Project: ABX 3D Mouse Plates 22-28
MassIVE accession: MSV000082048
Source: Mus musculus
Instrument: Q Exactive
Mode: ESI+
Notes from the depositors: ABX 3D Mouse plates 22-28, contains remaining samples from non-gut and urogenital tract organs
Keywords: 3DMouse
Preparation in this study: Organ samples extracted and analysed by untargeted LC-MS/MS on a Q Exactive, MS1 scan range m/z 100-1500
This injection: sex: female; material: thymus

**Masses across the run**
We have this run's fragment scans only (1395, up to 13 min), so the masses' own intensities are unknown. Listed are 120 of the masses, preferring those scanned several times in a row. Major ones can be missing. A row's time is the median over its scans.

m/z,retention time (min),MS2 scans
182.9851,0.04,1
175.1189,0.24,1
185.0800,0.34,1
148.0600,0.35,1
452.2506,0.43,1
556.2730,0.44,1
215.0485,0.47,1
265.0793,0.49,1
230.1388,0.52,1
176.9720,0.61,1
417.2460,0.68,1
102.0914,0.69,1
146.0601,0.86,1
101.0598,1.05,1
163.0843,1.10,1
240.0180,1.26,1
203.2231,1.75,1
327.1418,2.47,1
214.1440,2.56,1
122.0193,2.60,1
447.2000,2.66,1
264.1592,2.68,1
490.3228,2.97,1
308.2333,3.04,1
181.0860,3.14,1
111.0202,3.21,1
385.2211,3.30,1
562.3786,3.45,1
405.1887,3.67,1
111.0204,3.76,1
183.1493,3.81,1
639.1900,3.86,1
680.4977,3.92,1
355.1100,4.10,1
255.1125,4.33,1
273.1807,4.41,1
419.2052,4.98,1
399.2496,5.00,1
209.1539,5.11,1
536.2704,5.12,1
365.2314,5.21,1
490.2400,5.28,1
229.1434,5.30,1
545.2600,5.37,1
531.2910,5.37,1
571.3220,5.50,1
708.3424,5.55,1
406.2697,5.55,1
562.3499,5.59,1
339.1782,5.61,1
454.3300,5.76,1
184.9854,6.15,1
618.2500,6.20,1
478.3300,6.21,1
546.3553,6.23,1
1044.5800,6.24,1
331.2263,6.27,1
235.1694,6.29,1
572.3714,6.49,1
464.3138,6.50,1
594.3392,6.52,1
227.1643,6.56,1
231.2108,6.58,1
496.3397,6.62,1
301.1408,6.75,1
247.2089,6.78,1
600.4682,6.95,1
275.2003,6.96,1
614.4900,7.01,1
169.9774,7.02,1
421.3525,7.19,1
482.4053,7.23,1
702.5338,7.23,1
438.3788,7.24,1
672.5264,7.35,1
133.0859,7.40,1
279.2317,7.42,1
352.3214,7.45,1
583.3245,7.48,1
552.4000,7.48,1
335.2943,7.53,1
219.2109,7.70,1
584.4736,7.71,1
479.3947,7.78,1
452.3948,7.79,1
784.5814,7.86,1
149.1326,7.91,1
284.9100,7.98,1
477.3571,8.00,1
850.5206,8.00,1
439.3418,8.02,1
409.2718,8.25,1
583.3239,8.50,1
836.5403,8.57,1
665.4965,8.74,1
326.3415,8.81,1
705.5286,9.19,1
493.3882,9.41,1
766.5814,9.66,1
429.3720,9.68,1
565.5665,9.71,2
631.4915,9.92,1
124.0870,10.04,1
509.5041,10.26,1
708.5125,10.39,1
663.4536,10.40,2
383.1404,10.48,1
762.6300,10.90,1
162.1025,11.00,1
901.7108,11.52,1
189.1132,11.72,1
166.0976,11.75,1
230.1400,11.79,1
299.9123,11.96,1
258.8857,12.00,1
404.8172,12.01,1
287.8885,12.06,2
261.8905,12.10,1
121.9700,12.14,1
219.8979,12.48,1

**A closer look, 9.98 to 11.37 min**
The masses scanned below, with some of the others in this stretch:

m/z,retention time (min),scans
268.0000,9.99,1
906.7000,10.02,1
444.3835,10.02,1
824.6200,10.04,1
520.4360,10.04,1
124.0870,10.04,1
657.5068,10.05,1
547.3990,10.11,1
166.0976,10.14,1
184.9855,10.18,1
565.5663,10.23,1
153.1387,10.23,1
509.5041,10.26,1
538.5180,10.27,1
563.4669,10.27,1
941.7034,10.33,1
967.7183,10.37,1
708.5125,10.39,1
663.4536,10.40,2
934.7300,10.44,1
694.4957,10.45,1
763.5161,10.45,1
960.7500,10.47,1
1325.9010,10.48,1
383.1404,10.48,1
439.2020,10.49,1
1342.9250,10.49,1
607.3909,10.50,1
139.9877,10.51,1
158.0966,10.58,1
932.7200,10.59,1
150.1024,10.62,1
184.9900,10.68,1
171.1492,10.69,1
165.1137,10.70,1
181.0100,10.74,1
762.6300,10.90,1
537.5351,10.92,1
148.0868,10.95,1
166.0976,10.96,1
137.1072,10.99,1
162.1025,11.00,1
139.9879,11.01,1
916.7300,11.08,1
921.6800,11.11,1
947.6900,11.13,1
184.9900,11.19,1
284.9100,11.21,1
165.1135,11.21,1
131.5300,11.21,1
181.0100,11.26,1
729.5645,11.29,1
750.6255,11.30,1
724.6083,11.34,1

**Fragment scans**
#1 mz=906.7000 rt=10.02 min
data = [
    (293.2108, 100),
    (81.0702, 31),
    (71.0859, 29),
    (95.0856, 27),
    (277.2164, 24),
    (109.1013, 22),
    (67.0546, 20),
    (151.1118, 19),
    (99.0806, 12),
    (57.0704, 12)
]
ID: By mass alone: 151.1118 C10H15O+, 109.1013 C8H13+, 99.0806 C6H11O+, 95.0856 C7H11+, 81.0702 C6H9+, 71.0859 C5H11+, 67.0546 C5H7+, 57.0704 C4H9+.

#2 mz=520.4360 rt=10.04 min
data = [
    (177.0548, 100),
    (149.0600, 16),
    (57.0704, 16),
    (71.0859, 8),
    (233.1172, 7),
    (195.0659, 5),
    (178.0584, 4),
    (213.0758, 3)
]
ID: Ion C32H58NO4+, likely [M+NH4]+ of C32H54O4; structure open.
Annotated peaks: 233.1172 C14H17O3+; 195.0659 C10H11O4+; 177.0548 C10H9O3+; 149.0600 C9H9O2+; 71.0859 C5H11+; 57.0704 C4H9+

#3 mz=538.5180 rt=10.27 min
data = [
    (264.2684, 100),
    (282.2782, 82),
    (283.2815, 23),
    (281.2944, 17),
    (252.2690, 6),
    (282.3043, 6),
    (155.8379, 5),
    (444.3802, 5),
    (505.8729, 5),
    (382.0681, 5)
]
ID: Fragments are those of a ceramide. Mass fits Cer 18:1;O2/16:0, C34H67NO3, as [M+H]+.
Annotated peaks: 264.2684 C18H34N+; 252.2690 C17H34N+

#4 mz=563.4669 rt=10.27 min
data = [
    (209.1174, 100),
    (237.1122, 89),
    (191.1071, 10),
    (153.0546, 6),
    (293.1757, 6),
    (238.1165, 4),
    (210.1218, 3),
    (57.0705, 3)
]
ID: Ion formula C35H63O5+; adduct and structure open.
Annotated peaks: 293.1757 C17H25O4+; 237.1122 C13H17O4+; 209.1174 C12H17O3+; 191.1071 C12H15O2+; 153.0546 C8H9O3+

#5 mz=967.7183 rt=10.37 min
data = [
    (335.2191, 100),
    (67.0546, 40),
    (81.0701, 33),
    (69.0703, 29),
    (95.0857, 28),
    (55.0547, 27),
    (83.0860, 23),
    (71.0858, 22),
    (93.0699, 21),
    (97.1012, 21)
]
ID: By mass alone: 97.1012 C7H13+, 95.0857 C7H11+, 93.0699 C7H9+, 83.0860 C6H11+, 81.0701 C6H9+, 71.0858 C5H11+, 69.0703 C5H9+, 67.0546 C5H7+, 55.0547 C4H7+.

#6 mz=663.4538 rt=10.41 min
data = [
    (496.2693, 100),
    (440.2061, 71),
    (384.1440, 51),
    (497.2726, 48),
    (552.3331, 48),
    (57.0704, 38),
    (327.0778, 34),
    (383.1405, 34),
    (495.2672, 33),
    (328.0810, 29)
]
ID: Likely Tris(2,4-di-tert-butylphenyl)phosphate, CC(C)(C)c1ccc(OP(=O)(Oc2ccc(C(C)(C)C)cc2C(C)(C)C)Oc2ccc(C(C)(C)C)cc2C(C)(C)C)c(C(C)(C)C)c1 (C42H63O4P, [M+H]+).

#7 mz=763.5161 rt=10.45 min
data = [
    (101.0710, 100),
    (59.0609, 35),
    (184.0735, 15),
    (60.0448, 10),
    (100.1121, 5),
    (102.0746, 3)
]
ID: By mass alone: 101.0710 C4H9N2O+, 100.1121 C6H14N+, 60.0448 C2H6NO+, 59.0609 C2H7N2+.

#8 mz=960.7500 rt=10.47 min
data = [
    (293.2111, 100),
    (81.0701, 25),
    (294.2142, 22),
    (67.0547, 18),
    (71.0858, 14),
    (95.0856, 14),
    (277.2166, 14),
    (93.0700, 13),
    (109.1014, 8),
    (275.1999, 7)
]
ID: By mass alone: 109.1014 C8H13+, 95.0856 C7H11+, 93.0700 C7H9+, 81.0701 C6H9+, 71.0858 C5H11+, 67.0547 C5H7+.

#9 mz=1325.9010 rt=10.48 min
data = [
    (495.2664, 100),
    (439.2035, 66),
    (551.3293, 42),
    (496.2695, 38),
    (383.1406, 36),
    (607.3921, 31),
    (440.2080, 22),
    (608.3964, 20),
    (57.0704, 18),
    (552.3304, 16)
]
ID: Elutes with scan 6, and the two masses fit one molecule, C42H63O4P, as [M+H]+ there and [2M+H]+ here. Likely Tris(2,4-di-tert-butylphenyl)phosphate, CC(C)(C)c1ccc(OP(=O)(Oc2ccc(C(C)(C)C)cc2C(C)(C)C)Oc2ccc(C(C)(C)C)cc2C(C)(C)C)c(C(C)(C)C)c1 (C42H63O4P, [2M+H]+). Another ion of the same compound would help confirm this.
Annotated peaks: 495.2664 C30H40O4P+; 439.2035 C26H32O4P+; 383.1406 C22H24O4P+; 57.0704 C4H9+

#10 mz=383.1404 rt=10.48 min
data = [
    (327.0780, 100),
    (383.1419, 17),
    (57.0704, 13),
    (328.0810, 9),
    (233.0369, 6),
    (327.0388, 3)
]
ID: Tentatively (2-tert-butylphenyl) diphenyl phosphate, CC(C)(C)c1ccccc1OP(=O)(Oc1ccccc1)Oc1ccccc1 or a related isomer (C22H23O4P, [M+H]+).
Structure candidates for C22H23O4P [M+H]+, most likely first: 0.31 (2-tert-butylphenyl) diphenyl phosphate, CC(C)(C)c1ccccc1OP(=O)(Oc1ccccc1)Oc1ccccc1; 0.22 (4-tert-butylphenyl) diphenyl phosphate, CC(C)(C)c1ccc(OP(=O)(Oc2ccccc2)Oc2ccccc2)cc1; 0.47 other
Annotated peaks: 383.1419 C22H24O4P+ (precursor); 327.0780 C18H16O4P+; 233.0369 C12H10O3P+; 57.0704 C4H9+

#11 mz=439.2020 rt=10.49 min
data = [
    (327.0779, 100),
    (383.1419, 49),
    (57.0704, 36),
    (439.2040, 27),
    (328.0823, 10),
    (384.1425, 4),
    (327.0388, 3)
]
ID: Ion C26H32O4P+, likely [M+H]+ of C26H31O4P; structure open.
Structure candidates for C26H31O4P [M+H]+, most likely first: 0.16 bis(4-tert-butylphenyl) phenyl phosphate, CC(C)(C)c1ccc(OP(=O)(Oc2ccccc2)Oc2ccc(C(C)(C)C)cc2)cc1; 0.15 bis(2-tert-butylphenyl) phenyl phosphate, CC(C)(C)c1ccccc1OP(=O)(Oc1ccccc1)Oc1ccccc1C(C)(C)C; 0.05 (2,4-ditert-butylphenyl) diphenyl phosphate, CC(C)(C)c1ccc(OP(=O)(Oc2ccccc2)Oc2ccccc2)c(C(C)(C)C)c1; 0.03 bis(3-tert-butylphenyl) phenyl phosphate, CC(C)(C)c1cccc(OP(=O)(Oc2ccccc2)Oc2cccc(C(C)(C)C)c2)c1; 0.61 other
Annotated peaks: 439.2040 C26H32O4P+ (precursor); 383.1419 C22H24O4P+; 327.0779 C18H16O4P+; 57.0704 C4H9+

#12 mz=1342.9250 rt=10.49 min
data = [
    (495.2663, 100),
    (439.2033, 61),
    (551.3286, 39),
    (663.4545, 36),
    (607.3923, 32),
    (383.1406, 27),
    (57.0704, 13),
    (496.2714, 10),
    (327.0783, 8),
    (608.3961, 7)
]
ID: Likely Tris(2,4-di-tert-butylphenyl)phosphate, CC(C)(C)c1ccc(OP(=O)(Oc2ccc(C(C)(C)C)cc2C(C)(C)C)Oc2ccc(C(C)(C)C)cc2C(C)(C)C)c(C(C)(C)C)c1 (C42H63O4P, [2M+NH4]+). Another ion of the same compound would help confirm this.
Annotated peaks: 495.2663 C30H40O4P+; 439.2033 C26H32O4P+; 383.1406 C22H24O4P+; 327.0783 C18H16O4P+; 57.0704 C4H9+

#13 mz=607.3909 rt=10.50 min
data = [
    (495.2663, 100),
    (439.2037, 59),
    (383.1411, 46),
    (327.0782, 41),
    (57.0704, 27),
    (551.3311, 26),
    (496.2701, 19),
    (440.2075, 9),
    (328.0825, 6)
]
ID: Ion C38H56O4P+, likely [M+H]+ of C38H55O4P; structure open.
Structure candidates for C38H55O4P [M+H]+, most likely first: 0.15 CC(C)(C)c1ccc(OP(=O)(Oc2ccc(C(C)(C)C)cc2C(C)(C)C)Oc2ccc(C(C)(C)C)cc2C(C)(C)C)cc1 (in silico); 0.14 (2-tert-butylphenyl) bis(2,4-ditert-butylphenyl) phosphate, CC(C)(C)c1ccc(OP(=O)(Oc2ccccc2C(C)(C)C)Oc2ccc(C(C)(C)C)cc2C(C)(C)C)c(C(C)(C)C)c1; 0.71 other
Annotated peaks: 551.3311 C34H48O4P+; 495.2663 C30H40O4P+; 439.2037 C26H32O4P+; 383.1411 C22H24O4P+; 327.0782 C18H16O4P+; 57.0704 C4H9+

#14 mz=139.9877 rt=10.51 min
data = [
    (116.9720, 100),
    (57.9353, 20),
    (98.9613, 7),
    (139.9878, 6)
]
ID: Likely inorganic or metal-containing ion.

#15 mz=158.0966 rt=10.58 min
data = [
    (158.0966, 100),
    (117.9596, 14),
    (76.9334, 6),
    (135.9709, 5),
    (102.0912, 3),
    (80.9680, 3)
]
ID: Likely inorganic or metal-containing ion. This scan alone may not settle the call.

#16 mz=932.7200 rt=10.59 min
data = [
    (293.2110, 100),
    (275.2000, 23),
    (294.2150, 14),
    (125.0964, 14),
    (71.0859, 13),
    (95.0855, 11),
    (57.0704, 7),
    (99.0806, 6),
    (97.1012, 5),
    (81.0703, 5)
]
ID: By mass alone: 125.0964 C8H13O+, 99.0806 C6H11O+, 97.1012 C7H13+, 95.0855 C7H11+, 81.0703 C6H9+, 71.0859 C5H11+, 57.0704 C4H9+.

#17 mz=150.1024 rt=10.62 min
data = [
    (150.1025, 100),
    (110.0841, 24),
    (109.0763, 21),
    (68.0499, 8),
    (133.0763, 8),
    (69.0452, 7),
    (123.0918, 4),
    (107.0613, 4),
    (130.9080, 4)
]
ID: Ion formula C8H12N3+; adduct and structure open.
Annotated peaks: 150.1025 C8H12N3+ (precursor); 133.0763 C8H9N2+; 123.0918 C7H11N2+; 109.0763 C6H9N2+; 107.0613 C6H7N2+; 69.0452 C3H5N2+; 68.0499 C4H6N+

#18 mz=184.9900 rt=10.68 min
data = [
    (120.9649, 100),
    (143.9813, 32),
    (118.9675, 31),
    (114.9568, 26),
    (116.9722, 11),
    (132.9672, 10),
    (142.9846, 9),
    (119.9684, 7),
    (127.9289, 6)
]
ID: Likely inorganic or metal-containing ion.

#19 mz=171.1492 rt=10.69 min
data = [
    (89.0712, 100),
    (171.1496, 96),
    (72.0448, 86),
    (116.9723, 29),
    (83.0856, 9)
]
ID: Ion C9H19N2O+, likely [M+H]+ of C9H18N2O; structure open.
Structure candidates for C9H18N2O [M+H]+, most likely first: 0.35 3-Cyclohexyl-1,1-dimethylurea, CN(C)C(=O)NC1CCCCC1; 0.65 other
Annotated peaks: 171.1496 C9H19N2O+ (precursor); 89.0712 C3H9N2O+; 83.0856 C6H11+; 72.0448 C3H6NO+

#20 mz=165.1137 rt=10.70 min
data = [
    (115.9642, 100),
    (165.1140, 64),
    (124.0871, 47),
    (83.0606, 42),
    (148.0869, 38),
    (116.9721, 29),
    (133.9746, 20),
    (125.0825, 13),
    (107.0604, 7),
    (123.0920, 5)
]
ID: Tentative composition C8H13N4+.

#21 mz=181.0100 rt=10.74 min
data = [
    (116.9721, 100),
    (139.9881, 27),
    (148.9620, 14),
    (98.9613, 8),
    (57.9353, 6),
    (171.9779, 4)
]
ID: Likely inorganic or metal-containing ion.

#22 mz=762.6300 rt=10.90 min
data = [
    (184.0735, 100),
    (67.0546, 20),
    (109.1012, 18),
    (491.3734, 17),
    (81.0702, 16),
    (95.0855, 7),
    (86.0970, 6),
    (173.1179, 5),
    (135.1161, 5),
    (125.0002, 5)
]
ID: By mass alone: 109.1012 C8H13+, 95.0855 C7H11+, 86.0970 C5H12N+, 81.0702 C6H9+, 67.0546 C5H7+.

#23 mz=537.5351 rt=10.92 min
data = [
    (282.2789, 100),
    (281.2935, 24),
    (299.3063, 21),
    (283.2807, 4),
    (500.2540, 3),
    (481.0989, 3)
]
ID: Ion C34H69N2O2+, likely [M+H]+ of C34H68N2O2; structure open. This scan alone may not settle the call.
Structure candidates for C34H68N2O2 [M+H]+, most likely first: 0.46 N-[2-(hexadecanoylamino)ethyl]hexadecanamide, CCCCCCCCCCCCCCCC(=O)NCCNC(=O)CCCCCCCCCCCCCCC; 0.13 2-hexyl-N-[2-(2-hexyldecanoylamino)ethyl]decanamide, CCCCCCCCC(CCCCCC)C(=O)NCCNC(=O)C(CCCCCC)CCCCCCCC; 0.41 other
Annotated peaks: 299.3063 C18H39N2O+; 282.2789 C18H36NO+

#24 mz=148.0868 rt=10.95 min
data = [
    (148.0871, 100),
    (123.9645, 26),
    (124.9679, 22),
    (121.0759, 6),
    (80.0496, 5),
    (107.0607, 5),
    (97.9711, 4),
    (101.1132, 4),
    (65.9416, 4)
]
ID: Ion formula C8H10N3+; adduct and structure open.

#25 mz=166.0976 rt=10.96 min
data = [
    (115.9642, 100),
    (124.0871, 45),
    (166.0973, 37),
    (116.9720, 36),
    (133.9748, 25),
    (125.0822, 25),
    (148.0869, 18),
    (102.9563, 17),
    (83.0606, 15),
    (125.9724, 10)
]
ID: Tentative composition C8H12N3O+. This scan alone may not settle the call. Some main peaks are unassigned, so the spectrum may be mixed.

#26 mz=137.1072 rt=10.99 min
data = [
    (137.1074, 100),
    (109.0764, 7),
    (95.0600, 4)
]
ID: Ion C8H13N2+, likely [M+H]+ of C8H12N2; structure open.
Annotated peaks: 137.1074 C8H13N2+ (precursor); 109.0764 C6H9N2+; 95.0600 C5H7N2+

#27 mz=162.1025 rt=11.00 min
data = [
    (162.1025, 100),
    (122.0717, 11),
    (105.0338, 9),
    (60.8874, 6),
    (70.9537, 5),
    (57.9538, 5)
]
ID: Ion C9H12N3+, likely [M+H]+ of C9H11N3; structure open.

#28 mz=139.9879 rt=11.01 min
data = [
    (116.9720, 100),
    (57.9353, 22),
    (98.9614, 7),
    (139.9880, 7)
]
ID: Likely inorganic or metal-containing ion.

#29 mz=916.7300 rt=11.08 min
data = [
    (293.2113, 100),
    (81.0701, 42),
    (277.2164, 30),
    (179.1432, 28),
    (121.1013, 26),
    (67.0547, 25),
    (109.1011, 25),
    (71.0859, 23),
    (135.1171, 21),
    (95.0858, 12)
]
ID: By mass alone: 135.1171 C10H15+, 121.1013 C9H13+, 109.1011 C8H13+, 95.0858 C7H11+, 81.0701 C6H9+, 71.0859 C5H11+, 67.0547 C5H7+.

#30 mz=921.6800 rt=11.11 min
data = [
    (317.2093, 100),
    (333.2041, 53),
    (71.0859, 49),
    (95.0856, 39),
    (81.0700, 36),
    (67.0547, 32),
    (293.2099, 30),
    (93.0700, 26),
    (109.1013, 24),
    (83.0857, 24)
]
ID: By mass alone: 109.1013 C8H13+, 95.0856 C7H11+, 93.0700 C7H9+, 83.0857 C6H11+, 81.0700 C6H9+, 71.0859 C5H11+, 67.0547 C5H7+.

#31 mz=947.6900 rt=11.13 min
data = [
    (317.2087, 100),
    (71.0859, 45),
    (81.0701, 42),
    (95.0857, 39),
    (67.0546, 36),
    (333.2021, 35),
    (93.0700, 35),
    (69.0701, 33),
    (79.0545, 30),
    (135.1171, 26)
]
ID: By mass alone: 135.1171 C10H15+, 95.0857 C7H11+, 93.0700 C7H9+, 81.0701 C6H9+, 79.0545 C6H7+, 71.0859 C5H11+, 69.0701 C5H9+, 67.0546 C5H7+.

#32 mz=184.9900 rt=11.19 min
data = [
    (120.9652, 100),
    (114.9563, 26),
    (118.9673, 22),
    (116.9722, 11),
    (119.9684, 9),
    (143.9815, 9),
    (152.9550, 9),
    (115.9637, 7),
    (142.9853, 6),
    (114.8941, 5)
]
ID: Likely inorganic or metal-containing ion.

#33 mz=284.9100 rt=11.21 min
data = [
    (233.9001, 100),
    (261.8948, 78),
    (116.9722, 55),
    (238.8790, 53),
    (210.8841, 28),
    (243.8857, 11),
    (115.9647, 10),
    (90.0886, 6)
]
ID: Likely inorganic or metal-containing ion.

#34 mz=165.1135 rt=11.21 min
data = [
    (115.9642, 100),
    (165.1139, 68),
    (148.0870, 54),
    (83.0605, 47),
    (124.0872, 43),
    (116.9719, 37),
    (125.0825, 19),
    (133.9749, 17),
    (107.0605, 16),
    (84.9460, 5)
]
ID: Tentative composition C8H13N4+.
Annotated peaks: 165.1139 C8H13N4+ (precursor); 148.0870 C8H10N3+; 125.0825 C5H9N4+; 124.0872 C6H10N3+; 107.0605 C6H7N2+; 83.0605 C4H7N2+

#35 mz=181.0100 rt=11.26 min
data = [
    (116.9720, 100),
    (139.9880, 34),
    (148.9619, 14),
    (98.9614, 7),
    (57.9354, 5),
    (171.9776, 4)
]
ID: Likely inorganic or metal-containing ion.

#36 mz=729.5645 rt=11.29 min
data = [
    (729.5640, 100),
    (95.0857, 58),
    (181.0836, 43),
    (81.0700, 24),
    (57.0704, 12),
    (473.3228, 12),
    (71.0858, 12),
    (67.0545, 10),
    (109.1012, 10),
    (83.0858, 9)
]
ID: By mass alone: 109.1012 C8H13+, 95.0857 C7H11+, 83.0858 C6H11+, 81.0700 C6H9+, 71.0858 C5H11+, 67.0545 C5H7+, 57.0704 C4H9+. Ranked ion formulas (unconfirmed): C43H78NaO7+ 0.15.

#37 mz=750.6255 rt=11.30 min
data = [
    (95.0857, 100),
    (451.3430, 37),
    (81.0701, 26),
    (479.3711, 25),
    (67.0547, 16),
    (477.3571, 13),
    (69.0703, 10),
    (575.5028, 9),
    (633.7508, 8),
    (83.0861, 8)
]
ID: Tentative composition C45H84NO7+.
Annotated peaks: 575.5028 C37H67O4+; 477.3571 C29H49O5+; 451.3430 C27H47O5+; 95.0857 C7H11+; 83.0861 C6H11+; 81.0701 C6H9+; 69.0703 C5H9+; 67.0547 C5H7+

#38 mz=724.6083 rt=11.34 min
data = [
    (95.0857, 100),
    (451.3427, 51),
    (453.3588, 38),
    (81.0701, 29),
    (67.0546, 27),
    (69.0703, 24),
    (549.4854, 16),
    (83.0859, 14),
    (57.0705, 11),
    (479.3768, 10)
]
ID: Ranked ion formulas (unconfirmed): C43H82NO7+ 0.89. If right, neutral C43H81NO7, [M+H]+. Assuming C43H82NO7+: assigned product ions: 453.3588 C27H49O5+, 451.3427 C27H47O5+, 95.0857 C7H11+, 83.0859 C6H11+, 81.0701 C6H9+, 69.0703 C5H9+, 67.0546 C5H7+, 57.0705 C4H9+.

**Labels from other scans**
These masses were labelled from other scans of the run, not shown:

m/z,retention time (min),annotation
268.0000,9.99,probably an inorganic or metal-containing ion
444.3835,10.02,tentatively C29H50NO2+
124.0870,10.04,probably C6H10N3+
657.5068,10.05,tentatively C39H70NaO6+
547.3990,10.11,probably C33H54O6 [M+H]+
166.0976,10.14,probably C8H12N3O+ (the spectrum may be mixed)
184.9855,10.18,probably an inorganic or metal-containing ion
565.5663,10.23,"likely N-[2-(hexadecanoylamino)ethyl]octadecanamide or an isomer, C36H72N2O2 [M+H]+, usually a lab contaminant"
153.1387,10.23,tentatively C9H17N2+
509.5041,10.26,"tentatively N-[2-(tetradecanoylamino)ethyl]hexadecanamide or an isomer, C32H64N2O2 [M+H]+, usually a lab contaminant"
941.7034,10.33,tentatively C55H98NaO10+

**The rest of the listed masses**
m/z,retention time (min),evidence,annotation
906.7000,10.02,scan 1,unknown
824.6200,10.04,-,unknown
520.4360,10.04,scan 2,probably C32H54O4 [M+NH4]+
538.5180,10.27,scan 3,"Cer 18:1;O2/16:0, C34H67NO3 [M+H]+"
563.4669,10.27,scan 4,C35H63O5+
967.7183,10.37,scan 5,unknown
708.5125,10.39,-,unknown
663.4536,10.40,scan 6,"likely Tris(2,4-di-tert-butylphenyl)phosphate, C42H63O4P [M+H]+, usually a lab contaminant"
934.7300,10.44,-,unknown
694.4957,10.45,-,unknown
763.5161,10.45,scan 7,unknown
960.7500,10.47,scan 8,unknown
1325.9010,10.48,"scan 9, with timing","probably [2M+H]+ of the molecule that gives 663.4536 (likely Tris(2,4-di-tert-butylphenyl)phosphate), usually a lab contaminant"
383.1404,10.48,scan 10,"tentatively (2-tert-butylphenyl) diphenyl phosphate or an isomer, C22H23O4P [M+H]+, usually a lab contaminant"
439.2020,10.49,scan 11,probably C26H31O4P [M+H]+
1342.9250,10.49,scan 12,"likely Tris(2,4-di-tert-butylphenyl)phosphate, C42H63O4P [2M+NH4]+, usually a lab contaminant"
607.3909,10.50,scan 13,probably C38H55O4P [M+H]+
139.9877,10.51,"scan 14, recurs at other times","probably an inorganic or metal-containing ion (perhaps background, or a peak's tail)"
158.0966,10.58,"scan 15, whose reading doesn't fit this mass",unknown
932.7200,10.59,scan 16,unknown
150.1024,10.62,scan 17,C8H12N3+
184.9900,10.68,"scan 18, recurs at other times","probably an inorganic or metal-containing ion (perhaps background, or a peak's tail)"
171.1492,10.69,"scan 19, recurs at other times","probably C9H18N2O [M+H]+ (perhaps background, or a peak's tail)"
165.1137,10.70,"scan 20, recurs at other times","tentatively C8H13N4+ (perhaps background, or a peak's tail)"
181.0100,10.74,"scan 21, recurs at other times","probably an inorganic or metal-containing ion (perhaps background, or a peak's tail)"
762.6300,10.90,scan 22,unknown
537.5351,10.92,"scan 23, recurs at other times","probably C34H68N2O2 [M+H]+ (perhaps background, or a peak's tail)"
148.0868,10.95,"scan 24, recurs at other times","probably C8H10N3+ (perhaps background, or a peak's tail)"
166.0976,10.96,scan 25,tentatively C8H12N3O+ (the spectrum may be mixed)
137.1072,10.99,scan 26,probably C8H12N2 [M+H]+
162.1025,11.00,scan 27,probably C9H11N3 [M+H]+
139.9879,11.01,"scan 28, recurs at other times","probably an inorganic or metal-containing ion (perhaps background, or a peak's tail)"
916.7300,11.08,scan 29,unknown
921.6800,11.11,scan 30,unknown
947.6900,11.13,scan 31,unknown
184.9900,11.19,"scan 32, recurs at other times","probably an inorganic or metal-containing ion (perhaps background, or a peak's tail)"
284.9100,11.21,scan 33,probably an inorganic or metal-containing ion
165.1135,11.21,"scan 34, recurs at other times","tentatively C8H13N4+ (perhaps background, or a peak's tail)"
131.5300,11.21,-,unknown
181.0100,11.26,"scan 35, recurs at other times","probably an inorganic or metal-containing ion (perhaps background, or a peak's tail)"
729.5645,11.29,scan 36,unknown
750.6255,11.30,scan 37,tentatively C45H84NO7+
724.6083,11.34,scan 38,unknown

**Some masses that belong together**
- At 10.40 min, 2 masses probably come from one molecule, likely Tris(2,4-di-tert-butylphenyl)phosphate (C42H63O4P), usually a lab contaminant: 663.4536 [M+H]+ and 1325.9010 [2M+H]+.